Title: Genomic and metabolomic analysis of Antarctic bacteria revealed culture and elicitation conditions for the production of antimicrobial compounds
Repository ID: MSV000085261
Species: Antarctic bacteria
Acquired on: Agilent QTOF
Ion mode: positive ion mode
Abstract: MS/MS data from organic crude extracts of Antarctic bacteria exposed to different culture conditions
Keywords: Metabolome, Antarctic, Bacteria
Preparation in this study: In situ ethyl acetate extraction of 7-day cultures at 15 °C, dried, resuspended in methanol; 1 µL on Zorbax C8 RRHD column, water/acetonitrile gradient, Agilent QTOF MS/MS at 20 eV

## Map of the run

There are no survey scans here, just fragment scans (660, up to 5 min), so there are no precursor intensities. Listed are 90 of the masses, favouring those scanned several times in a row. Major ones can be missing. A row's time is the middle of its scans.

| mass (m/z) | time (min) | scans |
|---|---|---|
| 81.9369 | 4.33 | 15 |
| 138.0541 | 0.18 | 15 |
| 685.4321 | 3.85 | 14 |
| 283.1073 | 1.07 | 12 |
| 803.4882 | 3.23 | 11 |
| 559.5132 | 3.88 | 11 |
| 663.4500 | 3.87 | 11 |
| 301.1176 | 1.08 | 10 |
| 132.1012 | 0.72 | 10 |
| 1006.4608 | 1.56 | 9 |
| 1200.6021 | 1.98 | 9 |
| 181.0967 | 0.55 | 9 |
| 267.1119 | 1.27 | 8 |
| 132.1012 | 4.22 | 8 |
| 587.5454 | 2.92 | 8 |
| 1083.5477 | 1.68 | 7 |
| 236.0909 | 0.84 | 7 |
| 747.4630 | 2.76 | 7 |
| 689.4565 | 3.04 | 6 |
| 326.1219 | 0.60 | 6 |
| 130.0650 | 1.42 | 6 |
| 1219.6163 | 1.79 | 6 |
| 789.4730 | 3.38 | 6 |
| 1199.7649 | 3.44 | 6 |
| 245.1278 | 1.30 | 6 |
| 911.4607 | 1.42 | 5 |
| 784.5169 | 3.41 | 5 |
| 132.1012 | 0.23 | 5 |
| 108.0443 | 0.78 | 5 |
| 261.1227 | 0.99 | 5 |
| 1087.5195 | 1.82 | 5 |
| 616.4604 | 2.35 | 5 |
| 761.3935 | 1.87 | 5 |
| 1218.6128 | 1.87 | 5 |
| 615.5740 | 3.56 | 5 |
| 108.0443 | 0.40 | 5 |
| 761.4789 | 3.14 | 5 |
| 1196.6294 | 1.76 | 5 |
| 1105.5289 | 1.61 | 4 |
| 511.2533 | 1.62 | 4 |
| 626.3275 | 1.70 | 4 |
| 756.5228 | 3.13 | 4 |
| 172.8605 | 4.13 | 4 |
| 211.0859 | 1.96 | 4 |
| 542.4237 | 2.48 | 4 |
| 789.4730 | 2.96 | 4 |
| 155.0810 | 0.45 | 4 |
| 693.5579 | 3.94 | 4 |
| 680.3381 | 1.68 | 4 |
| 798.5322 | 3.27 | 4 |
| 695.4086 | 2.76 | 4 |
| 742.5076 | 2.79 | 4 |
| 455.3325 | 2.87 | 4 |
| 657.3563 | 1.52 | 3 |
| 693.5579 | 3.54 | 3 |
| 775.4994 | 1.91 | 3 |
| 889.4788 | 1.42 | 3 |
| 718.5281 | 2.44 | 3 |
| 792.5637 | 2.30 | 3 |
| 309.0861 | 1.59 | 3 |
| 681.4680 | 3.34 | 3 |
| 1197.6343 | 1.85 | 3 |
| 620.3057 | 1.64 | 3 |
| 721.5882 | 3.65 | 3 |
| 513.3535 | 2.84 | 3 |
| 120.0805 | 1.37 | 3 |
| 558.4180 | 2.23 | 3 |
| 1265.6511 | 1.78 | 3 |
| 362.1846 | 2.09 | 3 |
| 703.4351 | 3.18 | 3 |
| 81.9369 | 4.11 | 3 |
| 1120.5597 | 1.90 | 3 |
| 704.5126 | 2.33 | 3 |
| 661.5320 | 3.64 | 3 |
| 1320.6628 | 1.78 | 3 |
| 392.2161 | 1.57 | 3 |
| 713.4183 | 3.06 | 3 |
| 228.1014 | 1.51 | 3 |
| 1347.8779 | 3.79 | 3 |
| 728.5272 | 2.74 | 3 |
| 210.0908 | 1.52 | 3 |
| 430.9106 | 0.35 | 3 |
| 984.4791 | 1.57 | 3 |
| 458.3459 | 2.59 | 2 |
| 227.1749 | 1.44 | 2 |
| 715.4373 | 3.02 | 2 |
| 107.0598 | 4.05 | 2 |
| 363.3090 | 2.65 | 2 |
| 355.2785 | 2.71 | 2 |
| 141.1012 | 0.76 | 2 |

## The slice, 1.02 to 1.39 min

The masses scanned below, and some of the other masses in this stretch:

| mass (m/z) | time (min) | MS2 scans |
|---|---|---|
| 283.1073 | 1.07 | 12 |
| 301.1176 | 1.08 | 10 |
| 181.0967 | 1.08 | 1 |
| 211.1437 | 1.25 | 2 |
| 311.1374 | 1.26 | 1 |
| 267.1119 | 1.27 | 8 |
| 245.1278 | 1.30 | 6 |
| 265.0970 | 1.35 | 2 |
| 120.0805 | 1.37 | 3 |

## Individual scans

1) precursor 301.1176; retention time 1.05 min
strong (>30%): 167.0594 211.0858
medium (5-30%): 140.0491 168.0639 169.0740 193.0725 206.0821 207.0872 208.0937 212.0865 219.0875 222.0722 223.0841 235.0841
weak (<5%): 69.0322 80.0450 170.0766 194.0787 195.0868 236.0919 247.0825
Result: [M+H]+ of C16H16N2O4; best candidate, uncertain: 3,4,5-trihydroxy-1-(9H-pyrido[3,4-b]indol-1-yl)pentan-1-one, O=C(CC(O)C(O)CO)c1nccc2c1[nH]c1ccccc12. Class: Harmala alkaloids.
Ranked candidates for C16H16N2O4 [M+H]+:
- 3,4,5-trihydroxy-1-(9H-pyrido[3,4-b]indol-1-yl)pentan-1-one, O=C(CC(O)C(O)CO)c1nccc2c1[nH]c1ccccc12: 0.51
- not listed: 0.49
Peak assignments:
- 140.0491 C10H6N+
- 167.0594 C11H7N2+
- 169.0740 C11H9N2+
- 206.0821 C11H12NO3+ loss of C5H5NO
- 211.0858 C13H11N2O+ loss of C3H6O3
- 223.0841 C14H11N2O+ loss of C2H6O3
- 235.0841 C15H11N2O+

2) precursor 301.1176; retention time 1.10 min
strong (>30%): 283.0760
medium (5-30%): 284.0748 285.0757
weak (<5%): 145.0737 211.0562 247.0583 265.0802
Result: Composition C16H17N2O4+; not identified further. This scan alone may not settle the call. Much of the strong signal is not assigned to this ion.

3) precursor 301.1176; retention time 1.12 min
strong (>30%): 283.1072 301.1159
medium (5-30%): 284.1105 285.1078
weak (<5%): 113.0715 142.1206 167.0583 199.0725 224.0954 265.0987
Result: [M+H]+ of C16H16N2O4; best candidate, uncertain: 3,4,5-trihydroxy-1-(9H-pyrido[3,4-b]indol-1-yl)pentan-1-one, O=C(CC(O)C(O)CO)c1nccc2c1[nH]c1ccccc12. This scan alone may not settle the call.
Ranked candidates for C16H16N2O4 [M+H]+:
- 3,4,5-trihydroxy-1-(9H-pyrido[3,4-b]indol-1-yl)pentan-1-one, O=C(CC(O)C(O)CO)c1nccc2c1[nH]c1ccccc12: 0.61
- 3,4,5-trihydroxy-2-(9H-pyrido[3,4-b]indol-1-yl)pentanal, O=CC(c1nccc2c1[nH]c1ccccc12)C(O)C(O)CO: 0.07
- not listed: 0.32
Peak assignments:
- 283.1072 C16H15N2O3+ loss of H2O
- 301.1159 precursor

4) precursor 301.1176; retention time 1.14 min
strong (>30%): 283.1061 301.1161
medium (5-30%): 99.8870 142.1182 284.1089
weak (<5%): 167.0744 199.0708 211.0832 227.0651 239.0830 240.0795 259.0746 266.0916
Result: [M+H]+ of C16H16N2O4; best candidate, uncertain: 3,4,5-trihydroxy-1-(9H-pyrido[3,4-b]indol-1-yl)pentan-1-one, O=C(CC(O)C(O)CO)c1nccc2c1[nH]c1ccccc12.
Ranked candidates for C16H16N2O4 [M+H]+:
- 3,4,5-trihydroxy-1-(9H-pyrido[3,4-b]indol-1-yl)pentan-1-one, O=C(CC(O)C(O)CO)c1nccc2c1[nH]c1ccccc12: 0.64
- 3,4,5-trihydroxy-2-(9H-pyrido[3,4-b]indol-1-yl)pentanal, O=CC(c1nccc2c1[nH]c1ccccc12)C(O)C(O)CO: 0.08
- not listed: 0.28
Peak assignments:
- 283.1061 C16H15N2O3+ loss of H2O
- 301.1161 precursor

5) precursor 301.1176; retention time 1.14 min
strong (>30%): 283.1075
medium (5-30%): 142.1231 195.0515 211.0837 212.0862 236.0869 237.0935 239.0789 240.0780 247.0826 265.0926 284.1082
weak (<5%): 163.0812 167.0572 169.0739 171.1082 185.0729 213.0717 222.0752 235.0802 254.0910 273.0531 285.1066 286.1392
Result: [M+H]+ of C16H16N2O4; best candidate, uncertain: 3,4,5-trihydroxy-1-(9H-pyrido[3,4-b]indol-1-yl)pentan-1-one, O=C(CC(O)C(O)CO)c1nccc2c1[nH]c1ccccc12.
Ranked candidates for C16H16N2O4 [M+H]+:
- 3,4,5-trihydroxy-1-(9H-pyrido[3,4-b]indol-1-yl)pentan-1-one, O=C(CC(O)C(O)CO)c1nccc2c1[nH]c1ccccc12: 0.62
- 3,4,5-trihydroxy-2-(9H-pyrido[3,4-b]indol-1-yl)pentanal, O=CC(c1nccc2c1[nH]c1ccccc12)C(O)C(O)CO: 0.08
- not listed: 0.30
Peak assignments:
- 239.0789 C14H11N2O2+ loss of C2H6O2
- 283.1075 C16H15N2O3+ loss of H2O

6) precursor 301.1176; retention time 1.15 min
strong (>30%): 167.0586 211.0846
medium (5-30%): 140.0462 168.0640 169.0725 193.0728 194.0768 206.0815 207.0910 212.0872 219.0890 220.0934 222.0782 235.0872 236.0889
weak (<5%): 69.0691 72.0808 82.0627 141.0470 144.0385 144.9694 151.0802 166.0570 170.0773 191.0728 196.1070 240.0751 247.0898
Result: Ion C16H17N2O4+, likely [M+H]+ of C16H16N2O4; structure open. Class: Harmala alkaloids.
Ranked candidates for C16H16N2O4 [M+H]+:
- 3,4,5-trihydroxy-1-(9H-pyrido[3,4-b]indol-1-yl)pentan-1-one, O=C(CC(O)C(O)CO)c1nccc2c1[nH]c1ccccc12: 0.51
- not listed: 0.49
Peak assignments:
- 167.0586 C11H7N2+
- 206.0815 C11H12NO3+ loss of C5H5NO
- 207.0910 C14H11N2+ loss of C2H6O4
- 211.0846 C13H11N2O+ loss of C3H6O3
- 235.0872 C15H11N2O+
- 236.0889 C12H14NO4+ loss of C4H3N

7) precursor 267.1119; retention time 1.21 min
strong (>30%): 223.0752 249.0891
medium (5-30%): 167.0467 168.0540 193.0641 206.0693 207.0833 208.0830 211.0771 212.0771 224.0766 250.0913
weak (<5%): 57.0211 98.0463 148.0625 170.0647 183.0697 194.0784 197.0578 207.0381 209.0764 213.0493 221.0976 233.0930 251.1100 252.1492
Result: Tentative composition C16H15N2O2+. This scan alone may not settle the call.

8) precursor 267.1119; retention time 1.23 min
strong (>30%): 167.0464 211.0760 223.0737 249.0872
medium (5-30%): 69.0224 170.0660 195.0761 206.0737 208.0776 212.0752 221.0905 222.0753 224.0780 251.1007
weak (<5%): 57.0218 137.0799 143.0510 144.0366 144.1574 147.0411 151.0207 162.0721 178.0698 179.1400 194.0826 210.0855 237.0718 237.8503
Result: Tentative composition C16H15N2O2+.

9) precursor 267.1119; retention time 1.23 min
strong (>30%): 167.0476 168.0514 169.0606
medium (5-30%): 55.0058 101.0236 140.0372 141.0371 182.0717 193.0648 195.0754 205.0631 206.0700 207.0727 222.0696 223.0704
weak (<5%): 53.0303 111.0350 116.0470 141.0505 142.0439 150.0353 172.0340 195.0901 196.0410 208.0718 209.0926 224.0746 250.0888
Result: Tentative composition C16H15N2O2+.
Peak assignments:
- 167.0476 C12H7O+
- 193.0648 C14H9O+ loss of C2H6N2O
- 195.0901 C13H11N2+ loss of C3H4O2
- 205.0631 C15H9O+ loss of CH6N2O

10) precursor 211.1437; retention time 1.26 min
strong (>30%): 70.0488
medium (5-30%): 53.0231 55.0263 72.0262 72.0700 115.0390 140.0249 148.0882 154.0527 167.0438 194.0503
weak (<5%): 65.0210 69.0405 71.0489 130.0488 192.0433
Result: Tentative composition C11H19N2O2+. This scan alone may not settle the call. Much of the strong signal is not assigned to this ion.

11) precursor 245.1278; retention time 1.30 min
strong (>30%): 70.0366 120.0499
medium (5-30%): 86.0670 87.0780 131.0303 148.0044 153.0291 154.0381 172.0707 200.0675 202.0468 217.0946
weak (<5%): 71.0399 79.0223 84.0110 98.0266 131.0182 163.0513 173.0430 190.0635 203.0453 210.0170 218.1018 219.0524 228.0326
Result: Tentative composition C14H17N2O2+. This scan alone may not settle the call.

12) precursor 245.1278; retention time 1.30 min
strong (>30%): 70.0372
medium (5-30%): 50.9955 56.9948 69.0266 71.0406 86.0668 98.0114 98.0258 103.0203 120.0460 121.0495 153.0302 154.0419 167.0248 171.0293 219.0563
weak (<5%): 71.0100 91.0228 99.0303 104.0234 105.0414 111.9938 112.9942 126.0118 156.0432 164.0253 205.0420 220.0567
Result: Tentative composition C14H17N2O2+. This scan alone may not settle the call. Much of the strong signal is not assigned to this ion.

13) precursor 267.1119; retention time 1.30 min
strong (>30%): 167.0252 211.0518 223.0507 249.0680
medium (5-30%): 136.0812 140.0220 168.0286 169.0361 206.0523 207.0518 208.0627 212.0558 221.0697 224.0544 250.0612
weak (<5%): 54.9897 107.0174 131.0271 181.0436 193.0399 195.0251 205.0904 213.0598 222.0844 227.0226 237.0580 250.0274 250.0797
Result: Tentative composition C16H15N2O2+. This scan alone may not settle the call.

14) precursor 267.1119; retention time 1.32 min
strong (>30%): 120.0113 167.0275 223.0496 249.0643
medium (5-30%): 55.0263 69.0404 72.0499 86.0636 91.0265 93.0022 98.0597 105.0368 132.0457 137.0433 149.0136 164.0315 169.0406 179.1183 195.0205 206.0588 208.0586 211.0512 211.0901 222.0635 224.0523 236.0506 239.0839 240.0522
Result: Tentative composition C16H15N2O2+. This scan alone may not settle the call.

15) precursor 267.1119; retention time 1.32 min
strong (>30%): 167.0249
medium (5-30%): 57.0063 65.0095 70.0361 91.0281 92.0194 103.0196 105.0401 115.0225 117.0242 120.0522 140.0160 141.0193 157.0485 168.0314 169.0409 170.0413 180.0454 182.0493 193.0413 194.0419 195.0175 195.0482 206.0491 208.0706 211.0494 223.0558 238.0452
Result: Tentative composition C16H15N2O2+. This scan alone may not settle the call.

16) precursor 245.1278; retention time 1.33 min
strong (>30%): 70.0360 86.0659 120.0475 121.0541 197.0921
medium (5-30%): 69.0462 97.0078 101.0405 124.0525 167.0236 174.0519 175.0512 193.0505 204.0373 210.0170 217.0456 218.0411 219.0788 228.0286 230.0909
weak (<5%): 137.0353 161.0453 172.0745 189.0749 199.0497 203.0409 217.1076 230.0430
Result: Tentative composition C14H17N2O2+. Much of the strong signal is not assigned to this ion.

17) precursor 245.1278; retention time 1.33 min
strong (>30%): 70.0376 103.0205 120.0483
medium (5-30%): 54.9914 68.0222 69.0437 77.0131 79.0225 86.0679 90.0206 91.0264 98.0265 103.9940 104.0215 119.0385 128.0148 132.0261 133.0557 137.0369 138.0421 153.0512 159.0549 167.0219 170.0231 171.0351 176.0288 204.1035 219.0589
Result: Tentative composition C14H17N2O2+. This scan alone may not settle the call. Much of the strong signal is not assigned to this ion.

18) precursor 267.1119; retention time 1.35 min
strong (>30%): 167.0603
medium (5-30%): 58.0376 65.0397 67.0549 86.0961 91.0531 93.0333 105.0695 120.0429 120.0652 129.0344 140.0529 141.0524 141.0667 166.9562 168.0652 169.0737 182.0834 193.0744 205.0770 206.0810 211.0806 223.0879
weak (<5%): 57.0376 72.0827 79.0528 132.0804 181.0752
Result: Tentative composition C16H15N2O2+.
Peak assignments:
- 65.0397 C5H5+
- 67.0549 C5H7+
- 79.0528 C6H7+
- 91.0531 C7H7+
- 93.0333 C6H5O+
- 105.0695 C8H9+
- 120.0429 C7H6NO+
- 129.0344 C9H5O+
- 132.0804 C9H10N+
- 141.0667 C6H9N2O2+
- 167.0603 C11H7N2+
- 181.0752 C12H9N2+ loss of C4H6O2
- 193.0744 C13H9N2+ loss of C3H6O2
- 205.0770 C14H9N2+ loss of C2H6O2
- 223.0879 C14H11N2O+ loss of C2H4O

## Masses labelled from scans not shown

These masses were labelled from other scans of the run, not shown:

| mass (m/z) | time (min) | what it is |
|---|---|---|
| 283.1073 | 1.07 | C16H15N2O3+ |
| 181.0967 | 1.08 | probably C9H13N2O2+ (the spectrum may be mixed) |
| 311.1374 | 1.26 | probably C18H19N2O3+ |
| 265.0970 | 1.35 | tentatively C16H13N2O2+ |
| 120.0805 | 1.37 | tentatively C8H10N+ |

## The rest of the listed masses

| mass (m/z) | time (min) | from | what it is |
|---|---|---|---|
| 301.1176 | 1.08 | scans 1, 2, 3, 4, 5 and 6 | tentatively 3,4,5-trihydroxy-1-(9H-pyrido[3,4-b]indol-1-yl)pentan-1-one, C16H16N2O4 [M+H]+ |
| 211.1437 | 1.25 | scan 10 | tentatively C11H19N2O2+ (the spectrum may be mixed) |
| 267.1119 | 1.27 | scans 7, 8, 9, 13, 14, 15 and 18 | tentatively C16H15N2O2+ |
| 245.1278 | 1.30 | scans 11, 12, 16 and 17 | tentatively C14H17N2O2+ |